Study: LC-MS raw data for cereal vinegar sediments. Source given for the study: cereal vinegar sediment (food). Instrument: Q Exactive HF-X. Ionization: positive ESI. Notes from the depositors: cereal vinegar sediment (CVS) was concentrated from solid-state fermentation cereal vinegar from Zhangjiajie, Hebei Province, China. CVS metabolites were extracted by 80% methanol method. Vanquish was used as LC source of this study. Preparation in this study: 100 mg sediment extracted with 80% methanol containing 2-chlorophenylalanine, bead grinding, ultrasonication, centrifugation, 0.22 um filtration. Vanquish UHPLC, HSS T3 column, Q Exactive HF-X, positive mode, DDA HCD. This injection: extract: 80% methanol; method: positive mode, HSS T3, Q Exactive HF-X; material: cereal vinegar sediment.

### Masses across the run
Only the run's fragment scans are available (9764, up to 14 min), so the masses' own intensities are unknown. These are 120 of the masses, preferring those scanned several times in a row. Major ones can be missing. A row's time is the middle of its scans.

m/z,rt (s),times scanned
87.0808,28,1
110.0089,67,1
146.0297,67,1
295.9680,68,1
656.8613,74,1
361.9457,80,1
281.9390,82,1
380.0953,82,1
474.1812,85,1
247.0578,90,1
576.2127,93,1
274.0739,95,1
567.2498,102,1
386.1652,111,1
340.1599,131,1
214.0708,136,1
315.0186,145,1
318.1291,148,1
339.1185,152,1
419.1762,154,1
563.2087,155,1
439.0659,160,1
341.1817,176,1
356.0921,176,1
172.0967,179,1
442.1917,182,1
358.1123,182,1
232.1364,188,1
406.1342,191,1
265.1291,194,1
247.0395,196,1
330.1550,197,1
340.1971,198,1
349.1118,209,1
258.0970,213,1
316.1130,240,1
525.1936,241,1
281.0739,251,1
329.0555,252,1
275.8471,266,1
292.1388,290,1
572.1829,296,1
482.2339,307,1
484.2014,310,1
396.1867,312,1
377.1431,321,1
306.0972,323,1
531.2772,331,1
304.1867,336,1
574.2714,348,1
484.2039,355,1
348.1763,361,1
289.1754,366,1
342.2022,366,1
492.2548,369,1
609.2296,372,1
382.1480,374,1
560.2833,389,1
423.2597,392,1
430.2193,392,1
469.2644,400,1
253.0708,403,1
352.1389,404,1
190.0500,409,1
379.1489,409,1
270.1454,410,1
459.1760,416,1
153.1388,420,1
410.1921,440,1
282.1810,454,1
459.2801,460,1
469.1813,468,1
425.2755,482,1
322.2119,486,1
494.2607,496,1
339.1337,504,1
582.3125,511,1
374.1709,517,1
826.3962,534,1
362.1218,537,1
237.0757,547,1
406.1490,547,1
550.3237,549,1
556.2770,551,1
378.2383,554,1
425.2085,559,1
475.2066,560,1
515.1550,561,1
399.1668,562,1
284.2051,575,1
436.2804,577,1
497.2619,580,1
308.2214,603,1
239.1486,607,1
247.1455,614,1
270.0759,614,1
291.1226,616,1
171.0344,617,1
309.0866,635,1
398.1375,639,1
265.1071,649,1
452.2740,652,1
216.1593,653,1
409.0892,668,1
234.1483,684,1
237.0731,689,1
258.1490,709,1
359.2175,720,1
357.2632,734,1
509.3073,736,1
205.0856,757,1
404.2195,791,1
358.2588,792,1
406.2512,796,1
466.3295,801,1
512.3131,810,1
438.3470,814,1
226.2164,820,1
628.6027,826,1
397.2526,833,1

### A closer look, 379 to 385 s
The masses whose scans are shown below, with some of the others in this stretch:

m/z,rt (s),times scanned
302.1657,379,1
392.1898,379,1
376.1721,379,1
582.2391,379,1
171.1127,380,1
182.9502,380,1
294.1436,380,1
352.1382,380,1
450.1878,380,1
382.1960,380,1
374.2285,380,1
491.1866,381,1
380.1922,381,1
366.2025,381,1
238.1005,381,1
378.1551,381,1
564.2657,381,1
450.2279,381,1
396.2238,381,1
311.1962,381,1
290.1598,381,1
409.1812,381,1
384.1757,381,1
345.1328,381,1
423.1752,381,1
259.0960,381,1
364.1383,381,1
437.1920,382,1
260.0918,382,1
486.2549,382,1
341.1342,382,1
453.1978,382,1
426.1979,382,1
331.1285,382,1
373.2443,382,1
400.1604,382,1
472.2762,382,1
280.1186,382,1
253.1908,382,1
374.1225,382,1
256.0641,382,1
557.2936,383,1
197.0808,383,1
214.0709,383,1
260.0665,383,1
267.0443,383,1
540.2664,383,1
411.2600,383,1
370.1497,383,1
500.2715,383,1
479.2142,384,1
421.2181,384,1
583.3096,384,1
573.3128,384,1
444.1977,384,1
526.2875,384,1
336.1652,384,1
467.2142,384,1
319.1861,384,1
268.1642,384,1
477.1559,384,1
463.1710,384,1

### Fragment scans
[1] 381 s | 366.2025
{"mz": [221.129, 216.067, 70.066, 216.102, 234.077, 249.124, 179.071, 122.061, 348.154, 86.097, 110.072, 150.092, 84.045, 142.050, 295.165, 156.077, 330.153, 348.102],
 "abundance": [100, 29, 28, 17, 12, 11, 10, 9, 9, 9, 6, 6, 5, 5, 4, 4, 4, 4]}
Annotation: Likely formula C18H27N3O5 ([M+H]+, ion C18H28N3O5+).
Peak formulas, by exact mass:
- m/z 70.066 C4H8N+
- m/z 84.045 C4H6NO+
- m/z 86.097 C5H12N+
- m/z 110.072 C5H8N3+
- m/z 122.061 C7H8NO+
- m/z 142.050 C6H8NO3+
- m/z 150.092 C9H12NO+
- m/z 156.077 C6H10N3O2+
- m/z 179.071 C10H11O3+ loss of C8H17N3O2
- m/z 216.102 C13H14NO2+ loss of C5H14N2O3
- m/z 221.129 C12H17N2O2+ loss of C6H11NO3
- m/z 234.077 C12H12NO4+ loss of C6H16N2O
- m/z 249.124 C13H17N2O3+ loss of C5H11NO2

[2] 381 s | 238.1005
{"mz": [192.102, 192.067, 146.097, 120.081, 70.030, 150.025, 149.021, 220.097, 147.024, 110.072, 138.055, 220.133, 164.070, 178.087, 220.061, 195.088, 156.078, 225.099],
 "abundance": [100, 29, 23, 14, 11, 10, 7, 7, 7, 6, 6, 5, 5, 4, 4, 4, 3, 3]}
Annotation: Low-mass fragments fit 146.097 C10H12N+, 120.081 C8H10N+, 110.072 C5H8N3+, 70.030 C3H4NO+.

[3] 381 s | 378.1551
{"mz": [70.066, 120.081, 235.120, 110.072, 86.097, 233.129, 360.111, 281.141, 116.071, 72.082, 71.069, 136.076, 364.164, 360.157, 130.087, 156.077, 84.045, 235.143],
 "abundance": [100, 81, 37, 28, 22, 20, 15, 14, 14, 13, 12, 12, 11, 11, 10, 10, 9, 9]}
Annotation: Low-mass fragments fit 156.077 C6H10N3O2+, 136.076 C8H10NO+, 130.087 C6H12NO2+, 120.081 C8H10N+, 116.071 C5H10NO2+, 110.072 C5H8N3+, 86.097 C5H12N+, 84.045 C4H6NO+, 72.082 C4H10N+, 70.066 C4H8N+. Commonly read as 120.081 (phenylalanine immonium), 110.072 (histidine immonium), 86.097 (leucine or isoleucine immonium), though other structures fit.

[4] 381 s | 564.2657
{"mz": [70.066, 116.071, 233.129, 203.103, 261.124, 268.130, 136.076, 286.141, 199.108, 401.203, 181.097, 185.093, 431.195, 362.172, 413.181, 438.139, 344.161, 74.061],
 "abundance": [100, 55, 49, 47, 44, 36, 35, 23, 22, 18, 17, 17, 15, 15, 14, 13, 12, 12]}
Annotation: Likely formula C26H37N5O9 ([M+H]+, ion C26H38N5O9+). Class: Polypeptides.
Peak formulas, by exact mass:
- m/z 70.066 C4H8N+
- m/z 74.061 C3H8NO+
- m/z 116.071 C5H10NO2+
- m/z 136.076 C8H10NO+
- m/z 181.097 C9H13N2O2+
- m/z 185.093 C8H13N2O3+
- m/z 199.108 C9H15N2O3+
- m/z 203.103 C8H15N2O4+
- m/z 233.129 C13H17N2O2+
- m/z 261.124 C14H17N2O3+
- m/z 268.130 C12H18N3O4+
- m/z 286.141 C12H20N3O5+
- m/z 344.161 C18H22N3O4+
- m/z 362.172 C18H24N3O5+
- m/z 431.195 C21H27N4O6+ loss of C5H11NO3
- m/z 438.139 C18H22N4O9+•
Ranked candidates for C26H37N5O9 [M+H]+:
- CC(O)C(NC(=O)C1CCCN1C(=O)C(N)Cc1ccc(O)cc1)C(=O)NC(CO)C(=O)N1CCCC1C(=O)O (in silico) (10%)
- not listed (90%)

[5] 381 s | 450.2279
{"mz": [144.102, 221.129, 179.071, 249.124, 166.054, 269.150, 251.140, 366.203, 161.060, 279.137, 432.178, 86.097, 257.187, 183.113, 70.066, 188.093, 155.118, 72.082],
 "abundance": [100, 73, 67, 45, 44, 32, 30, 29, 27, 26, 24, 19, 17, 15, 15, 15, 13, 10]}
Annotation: Low-mass fragments fit 155.118 C8H15N2O+, 144.102 C7H14NO2+, 86.097 C5H12N+, 72.082 C4H10N+, 70.066 C4H8N+. Commonly read as 86.097 (leucine or isoleucine immonium), though other structures fit.

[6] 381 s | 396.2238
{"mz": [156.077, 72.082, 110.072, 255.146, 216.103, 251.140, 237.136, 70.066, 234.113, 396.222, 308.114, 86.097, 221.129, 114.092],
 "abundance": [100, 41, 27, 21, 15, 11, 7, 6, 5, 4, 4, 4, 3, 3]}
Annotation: Likely formula C18H29N5O5 ([M+H]+, ion C18H30N5O5+).
Peak formulas, by exact mass:
- m/z 70.066 C4H8N+
- m/z 72.082 C4H10N+
- m/z 110.072 C5H8N3+
- m/z 156.077 C6H10N3O2+
- m/z 216.103 C13H14NO2+ loss of C5H16N4O3
- m/z 234.113 C13H16NO3+ loss of C5H14N4O2
- m/z 237.136 C11H17N4O2+ loss of C7H13NO3
- m/z 251.140 C13H19N2O3+ loss of C5H11N3O2
- m/z 255.146 C11H19N4O3+ loss of C7H11NO2
- m/z 396.222 C18H30N5O5+ precursor

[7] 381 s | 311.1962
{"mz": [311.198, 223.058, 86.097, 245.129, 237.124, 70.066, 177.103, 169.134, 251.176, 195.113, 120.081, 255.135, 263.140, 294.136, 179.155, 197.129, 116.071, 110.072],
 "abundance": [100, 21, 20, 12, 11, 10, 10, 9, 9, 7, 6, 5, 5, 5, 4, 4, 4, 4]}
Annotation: Best ion formula, uncertain: C16H27N2O4+. The call may need more than this one scan.
Peak formulas, by exact mass:
- m/z 70.066 C4H8N+
- m/z 86.097 C5H12N+
- m/z 116.071 C5H10NO2+ loss of C11H17NO2
- m/z 120.081 C8H10N+ loss of C8H17NO4
- m/z 169.134 C9H17N2O+ loss of C7H10O3
- m/z 177.103 C10H13N2O+ loss of C6H14O3
- m/z 179.155 C11H19N2+ loss of C5H8O4
- m/z 195.113 C10H15N2O2+ loss of C6H12O2
- m/z 197.129 C10H17N2O2+ loss of C6H10O2
- m/z 237.124 C12H17N2O3+ loss of C4H10O
- m/z 245.129 C14H17N2O2+
- m/z 251.176 C14H23N2O2+ loss of C2H4O2
- m/z 255.135 C12H19N2O4+ loss of C4H8
- m/z 263.140 C14H19N2O3+
- m/z 311.198 C16H27N2O4+ precursor

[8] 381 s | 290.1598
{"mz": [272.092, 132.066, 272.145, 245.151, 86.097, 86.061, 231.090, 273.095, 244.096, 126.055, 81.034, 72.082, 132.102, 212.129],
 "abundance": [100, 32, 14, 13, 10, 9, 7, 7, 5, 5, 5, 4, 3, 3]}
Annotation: Low-mass fragments fit 132.066 C5H10NO3+, 86.097 C5H12N+, 86.061 C4H8NO+.

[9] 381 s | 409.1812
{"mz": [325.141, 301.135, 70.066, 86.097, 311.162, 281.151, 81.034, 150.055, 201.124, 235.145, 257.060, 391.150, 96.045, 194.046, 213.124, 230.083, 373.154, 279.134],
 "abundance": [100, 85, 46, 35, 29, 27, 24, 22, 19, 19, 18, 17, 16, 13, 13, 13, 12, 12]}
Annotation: Low-mass fragments fit 96.045 C5H6NO+, 86.097 C5H12N+, 81.034 C5H5O+, 70.066 C4H8N+. Commonly read as 86.097 (leucine or isoleucine immonium), 70.066 (proline immonium), though other structures fit.

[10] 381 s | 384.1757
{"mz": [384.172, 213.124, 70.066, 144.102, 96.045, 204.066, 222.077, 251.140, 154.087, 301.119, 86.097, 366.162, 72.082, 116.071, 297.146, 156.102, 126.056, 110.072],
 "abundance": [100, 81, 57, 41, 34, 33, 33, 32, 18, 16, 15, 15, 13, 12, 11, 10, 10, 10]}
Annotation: Tentative formulas, best first: C17H26N3O7+ 0.58. If right, neutral C17H25N3O7, [M+H]+. Assuming C17H26N3O7+: fragments: 301.119 C16H17N2O4+, 297.146 C14H21N2O5+, 251.140 C13H19N2O3+, 222.077 C11H12NO4+, 213.124 C10H17N2O3+, 204.066 C11H10NO3+, 156.102 C8H14NO2+, 154.087 C8H12NO2+, 144.102 C7H14NO2+, 126.056 C6H8NO2+, 116.071 C5H10NO2+, 110.072 C5H8N3+, 96.045 C5H6NO+, 86.097 C5H12N+, 72.082 C4H10N+, 70.066 C4H8N+.

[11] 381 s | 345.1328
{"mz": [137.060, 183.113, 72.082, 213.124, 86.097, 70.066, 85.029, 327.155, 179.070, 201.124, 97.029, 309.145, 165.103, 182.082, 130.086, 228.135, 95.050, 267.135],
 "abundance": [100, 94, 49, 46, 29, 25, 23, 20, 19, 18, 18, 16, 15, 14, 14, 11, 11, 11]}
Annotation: Low-mass fragments fit 165.103 C9H13N2O+, 130.086 C6H12NO2+, 97.029 C5H5O2+, 95.050 C6H7O+, 86.097 C5H12N+, 85.029 C4H5O2+, 72.082 C4H10N+, 70.066 C4H8N+. Commonly read as 86.097 (leucine or isoleucine immonium), 70.066 (proline immonium), though other structures fit.

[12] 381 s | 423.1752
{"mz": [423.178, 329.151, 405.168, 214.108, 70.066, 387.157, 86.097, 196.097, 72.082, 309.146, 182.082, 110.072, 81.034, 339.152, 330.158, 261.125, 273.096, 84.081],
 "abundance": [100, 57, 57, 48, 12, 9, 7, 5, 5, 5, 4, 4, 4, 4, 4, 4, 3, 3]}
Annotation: Tentative formulas, best first: C15H28ClN6O6+ 0.09. Losses from the precursor: 2 H2O to 387.157. Low-mass fragments fit 110.072 C5H8N3+, 86.097 C5H12N+, 84.081 C5H10N+, 81.034 C5H5O+, 72.082 C4H10N+, 70.066 C4H8N+. Commonly read as 70.066 (proline immonium), though other structures fit.

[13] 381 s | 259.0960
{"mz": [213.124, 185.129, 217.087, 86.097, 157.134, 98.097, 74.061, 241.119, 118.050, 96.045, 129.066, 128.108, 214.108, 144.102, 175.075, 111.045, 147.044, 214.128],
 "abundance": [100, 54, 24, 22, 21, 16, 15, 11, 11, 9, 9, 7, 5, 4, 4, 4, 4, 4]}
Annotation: Losses from the precursor: C2H2O to 217.087. Low-mass fragments fit 129.066 C5H9N2O2+, 128.108 C7H14NO+, 98.097 C6H12N+, 96.045 C5H6NO+, 86.097 C5H12N+, 74.061 C3H8NO+. Commonly read as 86.097 (leucine or isoleucine immonium), though other structures fit.

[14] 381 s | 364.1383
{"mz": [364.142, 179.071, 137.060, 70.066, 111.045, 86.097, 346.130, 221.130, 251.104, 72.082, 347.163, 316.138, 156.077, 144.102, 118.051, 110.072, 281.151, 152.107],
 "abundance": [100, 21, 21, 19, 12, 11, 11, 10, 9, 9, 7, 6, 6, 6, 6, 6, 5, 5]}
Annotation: Losses from the precursor: H2O to 346.130, CH4S to 316.138. Low-mass fragments fit 156.077 C6H10N3O2+, 144.102 C7H14NO2+, 118.051 C4H8NO3+, 111.045 C6H7O2+, 110.072 C5H8N3+, 86.097 C5H12N+, 72.082 C4H10N+, 70.066 C4H8N+. Commonly read as 110.072 (histidine immonium), 86.097 (leucine or isoleucine immonium), 70.066 (proline immonium), though other structures fit.

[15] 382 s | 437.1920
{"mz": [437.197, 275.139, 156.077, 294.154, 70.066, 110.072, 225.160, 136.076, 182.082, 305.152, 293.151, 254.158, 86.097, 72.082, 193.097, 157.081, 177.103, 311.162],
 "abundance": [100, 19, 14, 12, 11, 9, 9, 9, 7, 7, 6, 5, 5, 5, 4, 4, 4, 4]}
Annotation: Losses from the precursor: C5H8O4 to 305.152. Low-mass fragments fit 156.077 C6H10N3O2+, 136.076 C8H10NO+, 110.072 C5H8N3+, 86.097 C5H12N+, 72.082 C4H10N+, 70.066 C4H8N+. Commonly read as 136.076 (tyrosine immonium), 110.072 (histidine immonium), 86.097 (leucine or isoleucine immonium), though other structures fit.

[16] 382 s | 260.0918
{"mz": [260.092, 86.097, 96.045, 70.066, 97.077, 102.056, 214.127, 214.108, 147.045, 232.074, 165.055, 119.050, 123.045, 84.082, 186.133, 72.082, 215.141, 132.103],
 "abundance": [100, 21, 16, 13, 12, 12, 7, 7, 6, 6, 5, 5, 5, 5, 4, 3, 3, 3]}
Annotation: Best ion formula, uncertain: C14H14NO4+.

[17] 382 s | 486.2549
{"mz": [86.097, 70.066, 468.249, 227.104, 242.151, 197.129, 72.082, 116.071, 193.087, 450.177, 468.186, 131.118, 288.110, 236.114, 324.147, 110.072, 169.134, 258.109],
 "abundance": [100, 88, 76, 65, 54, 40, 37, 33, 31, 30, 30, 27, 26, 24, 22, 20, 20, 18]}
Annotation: Best ion formula, uncertain: C21H36N5O8+.
Peak formulas, by exact mass:
- m/z 70.066 C4H8N+
- m/z 72.082 C4H10N+
- m/z 86.097 C5H12N+
- m/z 110.072 C5H8N3+
- m/z 116.071 C5H10NO2+
- m/z 131.118 C6H15N2O+
- m/z 169.134 C9H17N2O+
- m/z 193.087 C11H13O3+
- m/z 197.129 C10H17N2O2+
- m/z 227.104 C10H15N2O4+
- m/z 236.114 C9H18NO6+
- m/z 242.151 C11H20N3O3+
- m/z 258.109 C10H16N3O5+
- m/z 288.110 C12H18NO7+ loss of C9H18N4O
- m/z 324.147 C19H20N2O3+•
- m/z 468.249 C21H34N5O7+ loss of H2O

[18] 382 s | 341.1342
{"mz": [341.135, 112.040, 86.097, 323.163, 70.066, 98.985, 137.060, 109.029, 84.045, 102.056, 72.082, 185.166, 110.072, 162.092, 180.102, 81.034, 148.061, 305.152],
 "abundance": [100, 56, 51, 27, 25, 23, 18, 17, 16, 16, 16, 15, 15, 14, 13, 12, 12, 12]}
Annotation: Low-mass fragments fit 148.061 C5H10NO4+, 112.040 C5H6NO2+, 110.072 C5H8N3+, 109.029 C6H5O2+, 102.056 C4H8NO2+, 86.097 C5H12N+, 84.045 C4H6NO+, 81.034 C5H5O+, 72.082 C4H10N+, 70.066 C4H8N+. Commonly read as 110.072 (histidine immonium), 86.097 (leucine or isoleucine immonium), 84.045 (glutamate or glutamine fragment), though other structures fit.

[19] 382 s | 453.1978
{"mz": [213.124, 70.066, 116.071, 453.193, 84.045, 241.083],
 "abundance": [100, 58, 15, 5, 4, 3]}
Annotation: Composition C20H29N4O8+; not identified further. Class: Polypeptides.
Peak formulas, by exact mass:
- m/z 70.066 C4H8N+
- m/z 116.071 C5H10NO2+
- m/z 213.124 C10H17N2O3+

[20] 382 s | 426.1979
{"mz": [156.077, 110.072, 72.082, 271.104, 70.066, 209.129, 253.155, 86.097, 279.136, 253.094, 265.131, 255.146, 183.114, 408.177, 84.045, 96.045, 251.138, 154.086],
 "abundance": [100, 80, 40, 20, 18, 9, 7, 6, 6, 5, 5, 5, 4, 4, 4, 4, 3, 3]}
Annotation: Likely formula C18H27N5O7 ([M+H]+, ion C18H28N5O7+). Class: Polypeptides.
Peak formulas, by exact mass:
- m/z 70.066 C4H8N+
- m/z 72.082 C4H10N+
- m/z 86.097 C5H12N+
- m/z 110.072 C5H8N3+
- m/z 156.077 C6H10N3O2+
- m/z 183.114 C9H15N2O2+
- m/z 209.129 C11H17N2O2+
- m/z 253.094 C10H13N4O4+ loss of C8H15NO3
- m/z 265.131 C12H17N4O3+ loss of C6H11NO4
- m/z 271.104 C10H15N4O5+ loss of C8H13NO2
- m/z 279.136 C14H19N2O4+ loss of C4H9N3O3

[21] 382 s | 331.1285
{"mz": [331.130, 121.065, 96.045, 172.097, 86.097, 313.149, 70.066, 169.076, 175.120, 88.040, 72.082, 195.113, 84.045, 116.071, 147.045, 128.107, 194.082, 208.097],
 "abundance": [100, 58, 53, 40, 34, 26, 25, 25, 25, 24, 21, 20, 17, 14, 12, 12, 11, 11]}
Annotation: C17H19N2O5+ fits the precursor's mass; [M+H]+ of C17H18N2O5. Structure not assigned.
Peak formulas, by exact mass:
- m/z 70.066 C4H8N+
- m/z 72.082 C4H10N+
- m/z 84.045 C4H6NO+
- m/z 86.097 C5H12N+
- m/z 88.040 C3H6NO2+
- m/z 96.045 C5H6NO+
- m/z 116.071 C5H10NO2+
- m/z 121.065 C8H9O+
- m/z 128.107 C7H14NO+
- m/z 147.045 C9H7O2+ loss of C8H12N2O3
- m/z 169.076 C11H9N2+ loss of C6H10O5
- m/z 172.097 C8H14NO3+ loss of C9H5NO2
- m/z 194.082 C10H12NO3+ loss of C7H7NO2
- m/z 195.113 C10H15N2O2+ loss of C7H4O3
- m/z 208.097 C11H14NO3+ loss of C6H5NO2
- m/z 331.130 C17H19N2O5+ precursor

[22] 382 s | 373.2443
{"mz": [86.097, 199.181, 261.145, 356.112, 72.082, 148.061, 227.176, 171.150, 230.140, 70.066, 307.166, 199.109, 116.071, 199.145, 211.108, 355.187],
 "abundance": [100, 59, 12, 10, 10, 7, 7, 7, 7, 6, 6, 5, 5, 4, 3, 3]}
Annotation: Likely formula C17H32N4O5 ([M+H]+, ion C17H33N4O5+).
Peak formulas, by exact mass:
- m/z 70.066 C4H8N+
- m/z 72.082 C4H10N+
- m/z 86.097 C5H12N+
- m/z 116.071 C5H10NO2+
- m/z 148.061 C5H10NO4+
- m/z 171.150 C9H19N2O+
- m/z 199.109 C9H15N2O3+ loss of C8H18N2O2
- m/z 199.145 C10H19N2O2+ loss of C7H14N2O3
- m/z 199.181 C11H23N2O+ loss of C6H10N2O4
- m/z 227.176 C12H23N2O2+ loss of C5H10N2O3
- m/z 230.140 C11H20NO4+ loss of C6H13N3O
- m/z 261.145 C11H21N2O5+ loss of C6H12N2
Ranked candidates for C17H32N4O5 [M+H]+:
- Ile-Ile-Gln, CCC(C)C(N)C(=O)NC(C(=O)NC(CCC(N)=O)C(=O)O)C(C)CC (8%)
- Leu-Ile-Gln, CCC(C)C(NC(=O)C(N)CC(C)C)C(=O)NC(CCC(N)=O)C(=O)O (6%)
- Leu-Leu-Gln, CC(C)CC(N)C(=O)NC(CC(C)C)C(=O)NC(CCC(N)=O)C(=O)O (4%)
- not listed (82%)

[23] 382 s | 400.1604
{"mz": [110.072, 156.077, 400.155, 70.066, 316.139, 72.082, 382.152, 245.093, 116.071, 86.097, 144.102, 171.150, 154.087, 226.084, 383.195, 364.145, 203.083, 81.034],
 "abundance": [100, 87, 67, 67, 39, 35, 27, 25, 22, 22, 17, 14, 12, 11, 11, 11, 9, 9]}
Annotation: Losses from the precursor: H2O to 382.152. Low-mass fragments fit 171.150 C9H19N2O+, 156.077 C6H10N3O2+, 154.087 C8H12NO2+, 144.102 C7H14NO2+, 116.071 C5H10NO2+, 110.072 C5H8N3+, 86.097 C5H12N+, 81.034 C5H5O+, 72.082 C4H10N+, 70.066 C4H8N+. Commonly read as 110.072 (histidine immonium), 86.097 (leucine or isoleucine immonium), 70.066 (proline immonium), though other structures fit.

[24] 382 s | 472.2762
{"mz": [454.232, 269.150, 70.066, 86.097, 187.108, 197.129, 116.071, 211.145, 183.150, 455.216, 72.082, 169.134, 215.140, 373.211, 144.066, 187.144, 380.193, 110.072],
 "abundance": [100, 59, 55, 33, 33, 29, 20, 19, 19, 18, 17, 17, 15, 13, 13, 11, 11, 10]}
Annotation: Best ion formula, uncertain: C21H38N5O7+.
Peak formulas, by exact mass:
- m/z 70.066 C4H8N+
- m/z 72.082 C4H10N+
- m/z 86.097 C5H12N+
- m/z 110.072 C5H8N3+
- m/z 116.071 C5H10NO2+
- m/z 144.066 C6H10NO3+
- m/z 169.134 C9H17N2O+
- m/z 183.150 C10H19N2O+
- m/z 187.108 C8H15N2O3+
- m/z 197.129 C10H17N2O2+
- m/z 211.145 C11H19N2O2+
- m/z 215.140 C10H19N2O3+
- m/z 269.150 C13H21N2O4+
- m/z 373.211 C16H29N4O6+ loss of C5H9NO

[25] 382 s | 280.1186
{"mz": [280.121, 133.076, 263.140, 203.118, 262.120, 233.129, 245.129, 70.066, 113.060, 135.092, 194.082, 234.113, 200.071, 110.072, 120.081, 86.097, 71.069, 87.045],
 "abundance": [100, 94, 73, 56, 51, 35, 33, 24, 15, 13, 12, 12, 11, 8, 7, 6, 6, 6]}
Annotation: Losses from the precursor: CH2O2 to 234.113. Low-mass fragments fit 135.092 C8H11N2+, 133.076 C8H9N2+, 120.081 C8H10N+, 113.060 C6H9O2+, 110.072 C5H8N3+, 87.045 C4H7O2+, 86.097 C5H12N+, 70.066 C4H8N+. Commonly read as 70.066 (proline immonium), though other structures fit.

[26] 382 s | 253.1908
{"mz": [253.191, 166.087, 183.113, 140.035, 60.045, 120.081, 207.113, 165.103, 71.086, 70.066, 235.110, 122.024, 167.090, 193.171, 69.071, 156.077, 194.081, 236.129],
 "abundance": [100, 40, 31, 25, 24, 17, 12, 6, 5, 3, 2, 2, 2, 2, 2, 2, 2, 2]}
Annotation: Best ion formula, uncertain: C14H25N2O2+.
Peak formulas, by exact mass:
- m/z 60.045 C2H6NO+ loss of C12H19NO
- m/z 69.071 C5H9+ loss of C9H16N2O2
- m/z 70.066 C4H8N+ loss of C10H17NO2
- m/z 71.086 C5H11+ loss of C9H14N2O2
- m/z 120.081 C8H10N+ loss of C6H15NO2
- m/z 122.024 C6H4NO2+
- m/z 165.103 C9H13N2O+ loss of C5H12O
- m/z 166.087 C9H12NO2+ loss of C5H13N
- m/z 183.113 C9H15N2O2+ loss of C5H10
- m/z 193.171 C12H21N2+ loss of C2H4O2
- m/z 253.191 C14H25N2O2+ precursor

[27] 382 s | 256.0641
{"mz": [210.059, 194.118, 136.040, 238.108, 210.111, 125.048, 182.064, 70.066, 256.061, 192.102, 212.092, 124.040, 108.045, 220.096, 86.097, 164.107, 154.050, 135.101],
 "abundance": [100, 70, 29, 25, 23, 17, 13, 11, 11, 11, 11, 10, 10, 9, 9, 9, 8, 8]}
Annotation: Losses from the precursor: CH2O2 to 210.059, C2H2O3 to 182.064. Low-mass fragments fit 164.107 C10H14NO+, 154.050 C7H8NO3+, 124.040 C6H6NO2+, 108.045 C6H6NO+, 86.097 C5H12N+, 70.066 C4H8N+.

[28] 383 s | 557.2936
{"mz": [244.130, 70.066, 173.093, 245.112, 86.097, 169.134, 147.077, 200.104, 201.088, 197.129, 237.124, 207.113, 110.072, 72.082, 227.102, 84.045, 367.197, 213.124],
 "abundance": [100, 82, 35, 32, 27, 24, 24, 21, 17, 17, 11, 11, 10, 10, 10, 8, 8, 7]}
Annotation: Best ion formula, uncertain: C24H41N6O9+. A better scan would help confirm this.
Peak formulas, by exact mass:
- m/z 70.066 C4H8N+
- m/z 72.082 C4H10N+
- m/z 84.045 C4H6NO+
- m/z 86.097 C5H12N+
- m/z 110.072 C5H8N3+
- m/z 147.077 C5H11N2O3+
- m/z 169.134 C9H17N2O+
- m/z 173.093 C7H13N2O3+
- m/z 197.129 C10H17N2O2+
- m/z 200.104 C8H14N3O3+
- m/z 201.088 C8H13N2O4+
- m/z 207.113 C9H13N5O+•
- m/z 213.124 C10H17N2O3+
- m/z 227.102 C8H13N5O3+•
- m/z 237.124 C12H17N2O3+
- m/z 244.130 C10H18N3O4+
- m/z 245.112 C8H15N5O4+•
- m/z 367.197 C16H31O9+ loss of C8H10N6

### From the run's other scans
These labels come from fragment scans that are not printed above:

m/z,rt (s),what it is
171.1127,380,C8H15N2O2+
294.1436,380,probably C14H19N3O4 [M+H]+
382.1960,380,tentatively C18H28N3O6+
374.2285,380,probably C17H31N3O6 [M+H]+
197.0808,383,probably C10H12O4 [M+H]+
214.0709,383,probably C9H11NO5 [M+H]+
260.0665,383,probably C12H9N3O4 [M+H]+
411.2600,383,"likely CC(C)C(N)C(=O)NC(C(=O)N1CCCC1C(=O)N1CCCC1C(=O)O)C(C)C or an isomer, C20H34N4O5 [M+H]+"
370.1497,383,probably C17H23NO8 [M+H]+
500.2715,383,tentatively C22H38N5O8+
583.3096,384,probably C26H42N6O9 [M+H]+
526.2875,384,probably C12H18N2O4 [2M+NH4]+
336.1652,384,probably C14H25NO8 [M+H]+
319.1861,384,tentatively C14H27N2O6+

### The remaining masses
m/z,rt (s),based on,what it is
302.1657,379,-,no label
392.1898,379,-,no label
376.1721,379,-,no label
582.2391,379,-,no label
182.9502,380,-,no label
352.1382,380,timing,probably [M+H-H2O]+ of the molecule that gives 370.1497 (C17H23NO8)
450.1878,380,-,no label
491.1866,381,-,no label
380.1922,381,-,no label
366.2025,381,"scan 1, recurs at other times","probably C18H27N3O5 [M+H]+ (perhaps background, or a peak's tail)"
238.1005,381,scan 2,no label
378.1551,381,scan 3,no label
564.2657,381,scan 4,probably C26H37N5O9 [M+H]+
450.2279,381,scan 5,no label
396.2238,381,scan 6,probably C18H29N5O5 [M+H]+
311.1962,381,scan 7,tentatively C16H27N2O4+
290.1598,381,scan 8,no label
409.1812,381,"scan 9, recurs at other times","no label (perhaps background, or a peak's tail)"
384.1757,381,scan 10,no label
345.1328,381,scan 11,no label
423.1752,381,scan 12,no label
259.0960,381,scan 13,no label
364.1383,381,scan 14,no label
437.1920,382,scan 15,no label
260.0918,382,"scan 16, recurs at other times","tentatively C14H14NO4+ (perhaps background, or a peak's tail)"
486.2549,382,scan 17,tentatively C21H36N5O8+
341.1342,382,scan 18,no label
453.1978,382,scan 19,C20H29N4O8+
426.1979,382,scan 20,probably C18H27N5O7 [M+H]+
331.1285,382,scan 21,probably C17H18N2O5 [M+H]+
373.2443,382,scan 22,probably C17H32N4O5 [M+H]+
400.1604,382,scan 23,no label
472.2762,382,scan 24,tentatively C21H38N5O7+
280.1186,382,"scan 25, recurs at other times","no label (perhaps background, or a peak's tail)"
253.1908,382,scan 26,tentatively C14H25N2O2+
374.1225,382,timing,probably [M+K]+ of the molecule that gives 336.1652 (C14H25NO8)
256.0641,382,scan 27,no label
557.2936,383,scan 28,tentatively C24H41N6O9+
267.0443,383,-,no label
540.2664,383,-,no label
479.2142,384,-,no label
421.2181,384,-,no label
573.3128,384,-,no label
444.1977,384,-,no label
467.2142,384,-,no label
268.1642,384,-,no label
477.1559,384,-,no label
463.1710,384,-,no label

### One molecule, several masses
- At 383 s, 2 masses probably come from one molecule, C17H23NO8: 370.1497 [M+H]+ and 352.1382 [M+H-H2O]+.
- At 384 s, 2 masses probably come from one molecule, C14H25NO8: 336.1652 [M+H]+ and 374.1225 [M+K]+.